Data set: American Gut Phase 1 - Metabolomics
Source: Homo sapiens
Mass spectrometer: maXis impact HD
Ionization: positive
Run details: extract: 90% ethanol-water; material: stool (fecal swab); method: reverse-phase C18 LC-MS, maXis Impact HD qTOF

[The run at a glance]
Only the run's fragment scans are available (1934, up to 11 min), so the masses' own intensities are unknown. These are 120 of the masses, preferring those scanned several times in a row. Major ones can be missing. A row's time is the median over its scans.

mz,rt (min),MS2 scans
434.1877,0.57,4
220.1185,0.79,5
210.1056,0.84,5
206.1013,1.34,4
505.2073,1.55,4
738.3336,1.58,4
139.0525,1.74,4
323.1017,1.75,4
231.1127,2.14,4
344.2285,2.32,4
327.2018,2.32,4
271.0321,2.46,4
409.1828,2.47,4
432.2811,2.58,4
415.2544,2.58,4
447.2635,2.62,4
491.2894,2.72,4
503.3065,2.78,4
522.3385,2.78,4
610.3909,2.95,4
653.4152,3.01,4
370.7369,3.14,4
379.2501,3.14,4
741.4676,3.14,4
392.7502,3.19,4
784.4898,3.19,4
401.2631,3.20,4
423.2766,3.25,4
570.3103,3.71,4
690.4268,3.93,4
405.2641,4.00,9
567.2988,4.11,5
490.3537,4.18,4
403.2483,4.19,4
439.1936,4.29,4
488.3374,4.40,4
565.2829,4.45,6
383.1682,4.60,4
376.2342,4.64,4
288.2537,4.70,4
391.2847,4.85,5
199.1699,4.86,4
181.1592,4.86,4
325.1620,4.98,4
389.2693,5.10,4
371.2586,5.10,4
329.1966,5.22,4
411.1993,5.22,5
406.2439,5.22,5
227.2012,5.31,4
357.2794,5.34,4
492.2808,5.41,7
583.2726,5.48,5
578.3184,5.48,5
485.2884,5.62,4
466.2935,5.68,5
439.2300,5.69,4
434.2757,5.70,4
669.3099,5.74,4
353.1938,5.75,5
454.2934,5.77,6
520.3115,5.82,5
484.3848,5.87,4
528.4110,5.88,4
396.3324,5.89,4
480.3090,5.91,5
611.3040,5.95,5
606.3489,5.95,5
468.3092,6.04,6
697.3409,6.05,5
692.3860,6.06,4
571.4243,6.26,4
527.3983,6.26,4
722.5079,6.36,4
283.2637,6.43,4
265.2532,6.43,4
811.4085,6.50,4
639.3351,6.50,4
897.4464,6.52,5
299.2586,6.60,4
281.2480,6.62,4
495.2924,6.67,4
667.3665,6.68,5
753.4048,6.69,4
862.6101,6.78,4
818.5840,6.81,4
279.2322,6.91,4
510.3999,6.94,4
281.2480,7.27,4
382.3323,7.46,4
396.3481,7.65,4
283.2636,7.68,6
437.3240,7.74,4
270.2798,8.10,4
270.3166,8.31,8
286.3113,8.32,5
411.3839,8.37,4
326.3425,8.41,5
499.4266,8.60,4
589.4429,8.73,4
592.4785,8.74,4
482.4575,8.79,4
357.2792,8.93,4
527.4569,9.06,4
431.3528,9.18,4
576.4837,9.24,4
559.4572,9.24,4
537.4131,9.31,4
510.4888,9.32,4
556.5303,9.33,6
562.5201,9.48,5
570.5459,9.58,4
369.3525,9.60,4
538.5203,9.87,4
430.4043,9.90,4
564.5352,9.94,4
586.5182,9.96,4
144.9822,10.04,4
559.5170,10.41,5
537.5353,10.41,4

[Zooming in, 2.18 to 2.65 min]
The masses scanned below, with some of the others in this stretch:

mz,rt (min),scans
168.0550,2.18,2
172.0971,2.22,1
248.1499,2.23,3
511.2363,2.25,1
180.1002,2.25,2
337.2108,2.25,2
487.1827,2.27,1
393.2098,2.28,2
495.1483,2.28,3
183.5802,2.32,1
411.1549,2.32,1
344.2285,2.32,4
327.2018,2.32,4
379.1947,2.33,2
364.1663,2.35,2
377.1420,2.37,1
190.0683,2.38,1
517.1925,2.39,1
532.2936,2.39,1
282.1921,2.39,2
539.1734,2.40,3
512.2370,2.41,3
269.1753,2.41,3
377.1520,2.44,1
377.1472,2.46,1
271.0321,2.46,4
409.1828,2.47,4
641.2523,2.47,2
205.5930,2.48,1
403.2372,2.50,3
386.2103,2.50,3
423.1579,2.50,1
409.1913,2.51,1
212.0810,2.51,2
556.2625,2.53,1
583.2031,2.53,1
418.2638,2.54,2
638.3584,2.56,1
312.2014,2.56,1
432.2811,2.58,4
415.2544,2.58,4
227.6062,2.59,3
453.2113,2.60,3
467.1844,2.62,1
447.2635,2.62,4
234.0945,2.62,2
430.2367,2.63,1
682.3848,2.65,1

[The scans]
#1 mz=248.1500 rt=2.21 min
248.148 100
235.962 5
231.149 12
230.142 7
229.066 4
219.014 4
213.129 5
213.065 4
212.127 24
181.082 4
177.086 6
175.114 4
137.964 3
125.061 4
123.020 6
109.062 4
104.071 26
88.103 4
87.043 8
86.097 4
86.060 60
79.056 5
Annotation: Ion C11H22NO5+, likely [M+H]+ of C11H21NO5; structure open. Estimated probability 0.80. Class: Carboxylic acids and derivatives.
Annotated peaks:
- 86.060 C4H8NO+
- 86.097 C5H12N+
- 104.071 C4H10NO2+
- 125.061 C7H9O2+
- 248.148 precursor

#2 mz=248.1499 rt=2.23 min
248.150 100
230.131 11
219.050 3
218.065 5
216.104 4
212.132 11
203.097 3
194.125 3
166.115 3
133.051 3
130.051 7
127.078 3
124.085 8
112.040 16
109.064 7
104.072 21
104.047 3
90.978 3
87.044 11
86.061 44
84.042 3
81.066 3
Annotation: Ion C11H22NO5+, likely [M+H]+ of C11H21NO5; structure open. Estimated probability 0.81. Class: Carboxylic acids and derivatives.
Annotated peaks:
- 86.061 C4H8NO+
- 87.044 C4H7O2+
- 112.040 C5H6NO2+
- 248.150 precursor

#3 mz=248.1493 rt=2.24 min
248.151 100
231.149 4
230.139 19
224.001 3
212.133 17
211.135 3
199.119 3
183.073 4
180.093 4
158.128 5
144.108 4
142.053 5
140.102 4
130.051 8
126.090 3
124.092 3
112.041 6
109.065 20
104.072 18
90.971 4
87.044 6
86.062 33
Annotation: Ion C11H22NO5+, likely [M+H]+ of C11H21NO5; structure open.

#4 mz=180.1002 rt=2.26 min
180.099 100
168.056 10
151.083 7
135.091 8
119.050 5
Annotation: Tentative composition C8H15NNaO2+. A better scan would help confirm this.

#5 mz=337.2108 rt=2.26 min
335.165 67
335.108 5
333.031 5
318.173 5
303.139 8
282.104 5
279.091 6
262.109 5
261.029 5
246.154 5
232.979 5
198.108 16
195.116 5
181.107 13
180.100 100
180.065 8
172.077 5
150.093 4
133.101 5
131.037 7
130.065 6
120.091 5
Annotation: Tentative composition C16H30N2NaO4+. A better scan would help confirm this. Estimated probability 0.79.
Annotated peaks:
- 130.065 C9H8N+
- 172.077 C11H10NO+
- 180.100 C8H15NNaO2+
- 195.116 C15H15+

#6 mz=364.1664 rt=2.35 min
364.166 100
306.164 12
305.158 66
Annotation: Tentative composition C21H22N3O3+. A better scan would help confirm this.

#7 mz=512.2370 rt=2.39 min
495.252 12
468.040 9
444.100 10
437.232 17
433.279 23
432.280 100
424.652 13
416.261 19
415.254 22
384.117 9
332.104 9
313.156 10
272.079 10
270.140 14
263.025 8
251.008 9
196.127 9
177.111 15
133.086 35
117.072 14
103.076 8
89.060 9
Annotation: Tentative composition C18H42NO13S+. A better scan would help confirm this.

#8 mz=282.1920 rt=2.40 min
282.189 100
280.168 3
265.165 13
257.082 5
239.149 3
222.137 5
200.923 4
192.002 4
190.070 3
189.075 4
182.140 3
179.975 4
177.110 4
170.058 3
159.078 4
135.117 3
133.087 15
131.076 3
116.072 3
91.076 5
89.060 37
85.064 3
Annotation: Mass differences fit NH3 to 265.165. Fragments with one fitting formula: 89.060 C4H9O2+.

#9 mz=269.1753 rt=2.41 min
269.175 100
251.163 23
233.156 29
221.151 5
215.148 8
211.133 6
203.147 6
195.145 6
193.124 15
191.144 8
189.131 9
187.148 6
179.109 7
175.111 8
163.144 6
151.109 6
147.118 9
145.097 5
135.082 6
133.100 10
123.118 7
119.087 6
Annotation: Ion formula C15H25O4+; adduct and structure open. A better scan would help confirm this.

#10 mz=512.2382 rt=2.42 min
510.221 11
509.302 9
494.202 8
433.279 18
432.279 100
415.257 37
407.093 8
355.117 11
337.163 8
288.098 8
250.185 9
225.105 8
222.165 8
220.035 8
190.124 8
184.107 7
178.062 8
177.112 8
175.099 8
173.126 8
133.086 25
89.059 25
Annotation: Tentative composition C18H42NO13S+. A better scan would help confirm this.

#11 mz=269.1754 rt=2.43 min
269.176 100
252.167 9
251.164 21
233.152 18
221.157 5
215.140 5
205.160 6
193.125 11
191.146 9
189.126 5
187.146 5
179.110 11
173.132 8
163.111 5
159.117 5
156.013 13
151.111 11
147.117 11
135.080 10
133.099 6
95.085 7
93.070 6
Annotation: Ion formula C15H25O4+; adduct and structure open.

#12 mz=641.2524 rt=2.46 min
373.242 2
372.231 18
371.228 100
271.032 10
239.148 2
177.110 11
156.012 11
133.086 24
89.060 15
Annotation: Fragments with one fitting formula: 89.060 C4H9O2+.

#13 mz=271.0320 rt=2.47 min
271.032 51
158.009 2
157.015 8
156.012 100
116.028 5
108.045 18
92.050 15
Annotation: C9H10N4O2S2, seen as [M+H]+. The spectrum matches sulfamethizole, Cc1nnc(NS(=O)(=O)c2ccc(N)cc2)s1 (MSI level 2).
Annotated peaks:
- 92.050 C6H6N+ (*c1ccc(N)cc1)
- 108.045 C6H6NO+
- 116.028 C3H6N3S+
- 156.012 C6H6NO2S+ (*S(=O)(=O)c1ccc(N)cc1)
- 158.009 C6H8NS2+
- 271.032 precursor

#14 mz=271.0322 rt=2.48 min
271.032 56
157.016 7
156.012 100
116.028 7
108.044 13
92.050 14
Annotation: [M+H]+ of C9H10N4O2S2: sulfamethizole, Cc1nnc(NS(=O)(=O)c2ccc(N)cc2)s1. Estimated probability 0.94. Class: Benzene and substituted derivatives.
Annotated peaks:
- 92.050 C6H6N+ (*c1ccc(N)cc1)
- 108.044 C6H6NO+
- 116.028 C3H6N3S+
- 156.012 C6H6NO2S+ (*S(=O)(=O)c1ccc(N)cc1)
- 271.032 precursor
Ranked candidates for C9H10N4O2S2 [M+H]+:
- sulfamethizole, Cc1nnc(NS(=O)(=O)c2ccc(N)cc2)s1 0.94
- other 0.06

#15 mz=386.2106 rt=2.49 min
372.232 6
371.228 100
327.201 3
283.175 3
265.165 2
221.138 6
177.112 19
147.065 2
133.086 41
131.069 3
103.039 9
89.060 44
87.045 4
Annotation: Probably not a sample metabolite as such: magnesium adduct ion, MgC13H34N2O9+. A better scan would help confirm this. Estimated probability 0.73.

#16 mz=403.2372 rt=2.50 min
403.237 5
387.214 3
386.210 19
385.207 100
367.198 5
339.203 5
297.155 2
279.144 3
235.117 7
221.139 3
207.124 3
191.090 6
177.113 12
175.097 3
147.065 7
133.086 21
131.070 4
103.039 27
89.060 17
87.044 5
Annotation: Probably not a sample metabolite as such: magnesium adduct ion, MgC14H36N4O6Na+. Estimated probability 0.73.

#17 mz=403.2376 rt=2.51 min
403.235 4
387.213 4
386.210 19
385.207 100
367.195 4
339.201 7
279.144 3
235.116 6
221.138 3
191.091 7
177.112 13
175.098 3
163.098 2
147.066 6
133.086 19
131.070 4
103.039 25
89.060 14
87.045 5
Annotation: Probably not a sample metabolite as such: magnesium adduct ion, MgC14H36N4O6Na+. Estimated probability 0.73.

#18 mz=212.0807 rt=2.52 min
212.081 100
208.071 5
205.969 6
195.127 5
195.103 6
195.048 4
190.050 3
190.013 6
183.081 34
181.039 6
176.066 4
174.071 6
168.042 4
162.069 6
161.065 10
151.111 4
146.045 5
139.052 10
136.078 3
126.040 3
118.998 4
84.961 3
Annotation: Mass differences fit CH5N to 181.039. Fragments with one fitting formula: 146.045 C5H8NO4+.

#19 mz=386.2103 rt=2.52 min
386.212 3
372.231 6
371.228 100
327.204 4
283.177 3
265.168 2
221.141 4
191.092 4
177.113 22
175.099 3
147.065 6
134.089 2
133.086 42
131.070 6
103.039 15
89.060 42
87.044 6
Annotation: Probably not a sample metabolite as such: magnesium adduct ion, MgC13H34N2O9+. Estimated probability 0.74.

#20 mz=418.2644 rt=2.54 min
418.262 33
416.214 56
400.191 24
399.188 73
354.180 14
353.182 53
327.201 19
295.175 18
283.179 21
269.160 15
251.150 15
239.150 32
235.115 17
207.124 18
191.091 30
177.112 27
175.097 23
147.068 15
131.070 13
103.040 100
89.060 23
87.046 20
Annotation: Mass differences fit C3H9NO2 to 327.201. Fragments with one fitting formula: 131.070 C6H11O3+, 103.040 C4H7O3+, 89.060 C4H9O2+.

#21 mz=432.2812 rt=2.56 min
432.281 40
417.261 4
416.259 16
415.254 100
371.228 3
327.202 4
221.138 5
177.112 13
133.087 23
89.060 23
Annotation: [M+NH4]+ of C18H38O10, probably Nonaethylene glycol, OCCOCCOCCOCCOCCOCCOCCOCCOCCO. Estimated probability 0.87.
Annotated peaks:
- 89.060 C4H9O2+ (*CCOCCO)
- 177.112 C8H17O4+ (*CCOCCOCCOCCO)
- 221.138 C10H21O5+ (*CCOCCOCCOCCOCCO)
- 327.202 C14H31O8+ (*OCCOCCOCCOCCOCCOCCOCCO)
- 415.254 C18H39O10+ (loss of NH3)
- 432.281 precursor
Ranked candidates for C18H38O10 [M+NH4]+:
- Nonaethylene glycol, OCCOCCOCCOCCOCCOCCOCCOCCOCCO 0.87
- other 0.13

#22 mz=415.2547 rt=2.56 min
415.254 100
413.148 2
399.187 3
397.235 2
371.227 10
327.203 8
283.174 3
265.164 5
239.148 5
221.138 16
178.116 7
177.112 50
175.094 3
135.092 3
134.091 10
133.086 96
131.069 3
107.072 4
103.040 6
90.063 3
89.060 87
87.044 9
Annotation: Comes out with scan 21, and together they fit one molecule, C18H38O10, as [M+NH4]+ there and [M+H]+ here. Level 2: Nonaethylene glycol | C18H38O10 | [M+H]+ | OCCOCCOCCOCCOCCOCCOCCOCCOCCO. (Organic oxygen compounds > Organooxygen compounds).
Annotated peaks:
- 87.044 C4H7O2+
- 89.060 C4H9O2+ (*CCOCCO)
- 177.112 C8H17O4+ (*CCOCCOCCOCCO)
- 221.138 C10H21O5+ (*CCOCCOCCOCCOCCO)
- 239.148 C10H23O6+ (*OCCOCCOCCOCCOCCO)
- 371.227 C16H35O9+ (loss of C2H4O)
- 415.254 precursor

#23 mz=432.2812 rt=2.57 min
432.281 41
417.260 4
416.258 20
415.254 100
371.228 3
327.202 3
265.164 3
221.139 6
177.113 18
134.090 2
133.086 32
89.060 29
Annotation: [M+NH4]+ of C18H38O10, probably Nonaethylene glycol, OCCOCCOCCOCCOCCOCCOCCOCCOCCO. Estimated probability 0.87.
Annotated peaks:
- 89.060 C4H9O2+ (*CCOCCO)
- 177.113 C8H17O4+ (*CCOCCOCCOCCO)
- 221.139 C10H21O5+ (*CCOCCOCCOCCOCCO)
- 415.254 C18H39O10+ (loss of NH3)
- 432.281 precursor
Ranked candidates for C18H38O10 [M+NH4]+:
- Nonaethylene glycol, OCCOCCOCCOCCOCCOCCOCCOCCOCCO 0.87
- other 0.13

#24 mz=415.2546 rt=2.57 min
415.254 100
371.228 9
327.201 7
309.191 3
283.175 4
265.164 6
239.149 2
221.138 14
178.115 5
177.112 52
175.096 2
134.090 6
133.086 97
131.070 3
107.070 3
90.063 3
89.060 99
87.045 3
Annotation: Appears at about the same time as scan 21, and together they fit one molecule, C18H38O10, as [M+NH4]+ there and [M+H]+ here. [M+H]+, C18H38O10, OCCOCCOCCOCCOCCOCCOCCOCCOCCO, Nonaethylene glycol [level 2].
Annotated peaks:
- 87.045 C4H7O2+
- 89.060 C4H9O2+ (*CCOCCO)
- 107.070 C4H11O3+ (*OCCOCCO)
- 131.070 C6H11O3+
- 175.096 C8H15O4+
- 177.112 C8H17O4+ (*CCOCCOCCOCCO)
- 221.138 C10H21O5+ (*CCOCCOCCOCCOCCO)
- 239.149 C10H23O6+ (*OCCOCCOCCOCCOCCO)
- 283.175 C12H27O7+ (*OCCOCCOCCOCCOCCOCCO)
- 309.191 C14H29O7+ (*CCOCCOCCOCCOCCOCCOCCO)
- 327.201 C14H31O8+ (*OCCOCCOCCOCCOCCOCCOCCO)
- 371.228 C16H35O9+ (loss of C2H4O)
- 415.254 precursor

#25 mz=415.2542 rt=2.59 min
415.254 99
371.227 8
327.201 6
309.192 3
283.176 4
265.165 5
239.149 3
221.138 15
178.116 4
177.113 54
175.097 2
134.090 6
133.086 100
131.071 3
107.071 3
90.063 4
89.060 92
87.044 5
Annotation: Appears at about the same time as scan 21, and together they fit one molecule, C18H38O10, as [M+NH4]+ there and [M+H]+ here. Level 2: Nonaethylene glycol | C18H38O10 | [M+H]+ | OCCOCCOCCOCCOCCOCCOCCOCCOCCO.
Annotated peaks:
- 87.044 C4H7O2+
- 89.060 C4H9O2+ (*CCOCCO)
- 107.071 C4H11O3+ (*OCCOCCO)
- 131.071 C6H11O3+
- 175.097 C8H15O4+
- 177.113 C8H17O4+ (*CCOCCOCCOCCO)
- 221.138 C10H21O5+ (*CCOCCOCCOCCOCCO)
- 239.149 C10H23O6+ (*OCCOCCOCCOCCOCCO)
- 265.165 C12H25O6+ (*CCOCCOCCOCCOCCOCCO)
- 283.176 C12H27O7+ (*OCCOCCOCCOCCOCCOCCO)
- 327.201 C14H31O8+ (*OCCOCCOCCOCCOCCOCCOCCO)
- 371.227 C16H35O9+ (loss of C2H4O)
- 415.254 precursor

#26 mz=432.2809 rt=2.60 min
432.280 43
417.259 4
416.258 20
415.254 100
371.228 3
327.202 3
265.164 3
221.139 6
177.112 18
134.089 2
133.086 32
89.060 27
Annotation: [M+NH4]+ of C18H38O10, probably Nonaethylene glycol, OCCOCCOCCOCCOCCOCCOCCOCCOCCO. Estimated probability 0.87.
Annotated peaks:
- 89.060 C4H9O2+ (*CCOCCO)
- 177.112 C8H17O4+ (*CCOCCOCCOCCO)
- 221.139 C10H21O5+ (*CCOCCOCCOCCOCCO)
- 415.254 C18H39O10+ (loss of NH3)
- 432.280 precursor
Ranked candidates for C18H38O10 [M+NH4]+:
- Nonaethylene glycol, OCCOCCOCCOCCOCCOCCOCCOCCOCCO 0.87
- other 0.13

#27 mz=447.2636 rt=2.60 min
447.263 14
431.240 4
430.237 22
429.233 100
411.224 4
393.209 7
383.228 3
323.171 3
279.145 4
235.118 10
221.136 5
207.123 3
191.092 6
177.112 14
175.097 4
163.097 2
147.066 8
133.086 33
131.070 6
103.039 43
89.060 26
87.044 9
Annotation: Fragments with one fitting formula: 147.066 C6H11O4+, 131.070 C6H11O3+, 103.039 C4H7O3+, 89.060 C4H9O2+, 87.044 C4H7O2+.

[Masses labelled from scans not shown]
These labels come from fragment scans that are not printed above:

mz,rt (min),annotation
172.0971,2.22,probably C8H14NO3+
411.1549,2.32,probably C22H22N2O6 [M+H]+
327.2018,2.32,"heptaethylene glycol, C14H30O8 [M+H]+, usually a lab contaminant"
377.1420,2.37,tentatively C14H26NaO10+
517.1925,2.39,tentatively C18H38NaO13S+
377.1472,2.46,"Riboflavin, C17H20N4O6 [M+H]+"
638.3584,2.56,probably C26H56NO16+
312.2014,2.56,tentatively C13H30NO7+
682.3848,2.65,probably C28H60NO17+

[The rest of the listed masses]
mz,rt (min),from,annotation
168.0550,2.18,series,"likely a PEG-type polymer or detergent, in a series with steps of C2H4O"
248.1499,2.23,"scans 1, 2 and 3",probably C11H21NO5 [M+H]+
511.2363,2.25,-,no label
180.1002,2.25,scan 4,tentatively C8H15NNaO2+
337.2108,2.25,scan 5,tentatively C16H30N2NaO4+
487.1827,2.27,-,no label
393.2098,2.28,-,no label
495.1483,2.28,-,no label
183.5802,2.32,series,"likely a PEG-type polymer or detergent, in a series with steps of C2H4O"
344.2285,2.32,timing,"probably [M+NH4]+ of the molecule that gives 327.2018 (heptaethylene glycol), usually a lab contaminant"
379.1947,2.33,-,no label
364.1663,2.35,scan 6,tentatively C21H22N3O3+
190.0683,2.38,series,"likely a PEG-type polymer or detergent, in a series with steps of C2H4O"
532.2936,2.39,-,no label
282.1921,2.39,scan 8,no label
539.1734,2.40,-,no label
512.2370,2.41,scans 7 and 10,tentatively C18H42NO13S+
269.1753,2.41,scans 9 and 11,probably C15H25O4+
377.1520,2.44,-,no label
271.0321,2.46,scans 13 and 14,"putatively sulfamethizole, C9H10N4O2S2 [M+H]+, often an added standard"
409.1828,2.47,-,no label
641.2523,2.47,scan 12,no label
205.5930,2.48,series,"likely a PEG-type polymer or detergent, in a series with steps of C2H4O"
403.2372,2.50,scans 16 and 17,probably a magnesium adduct ion
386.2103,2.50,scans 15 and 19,probably a magnesium adduct ion
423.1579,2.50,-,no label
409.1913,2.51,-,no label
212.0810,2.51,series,"likely a PEG-type polymer or detergent, in a series with steps of C2H4O"
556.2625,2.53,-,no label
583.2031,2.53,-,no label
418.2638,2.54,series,"likely a PEG-type polymer or detergent, in a series with steps of C2H4O"
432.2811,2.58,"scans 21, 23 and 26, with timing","probably [M+NH4]+ of the molecule that gives 415.2544 (putatively Nonaethylene glycol), usually a lab contaminant"
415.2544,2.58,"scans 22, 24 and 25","putatively Nonaethylene glycol, C18H38O10 [M+H]+, usually a lab contaminant"
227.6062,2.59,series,"likely a PEG-type polymer or detergent, in a series with steps of C2H4O"
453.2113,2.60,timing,"probably [M+K]+ of the molecule that gives 415.2544 (putatively Nonaethylene glycol), usually a lab contaminant"
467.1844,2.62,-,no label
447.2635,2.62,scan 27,no label
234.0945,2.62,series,"likely a PEG-type polymer or detergent, in a series with steps of C2H4O"
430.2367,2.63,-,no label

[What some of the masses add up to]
- At 2.32 min, 2 masses probably come from one molecule, heptaethylene glycol (C14H30O8), usually a lab contaminant: 327.2018 [M+H]+ and 344.2285 [M+NH4]+.
- At 2.58 min, 3 masses probably come from one molecule, putatively Nonaethylene glycol (C18H38O10), usually a lab contaminant: 415.2544 [M+H]+, 432.2811 [M+NH4]+ and 453.2113 [M+K]+.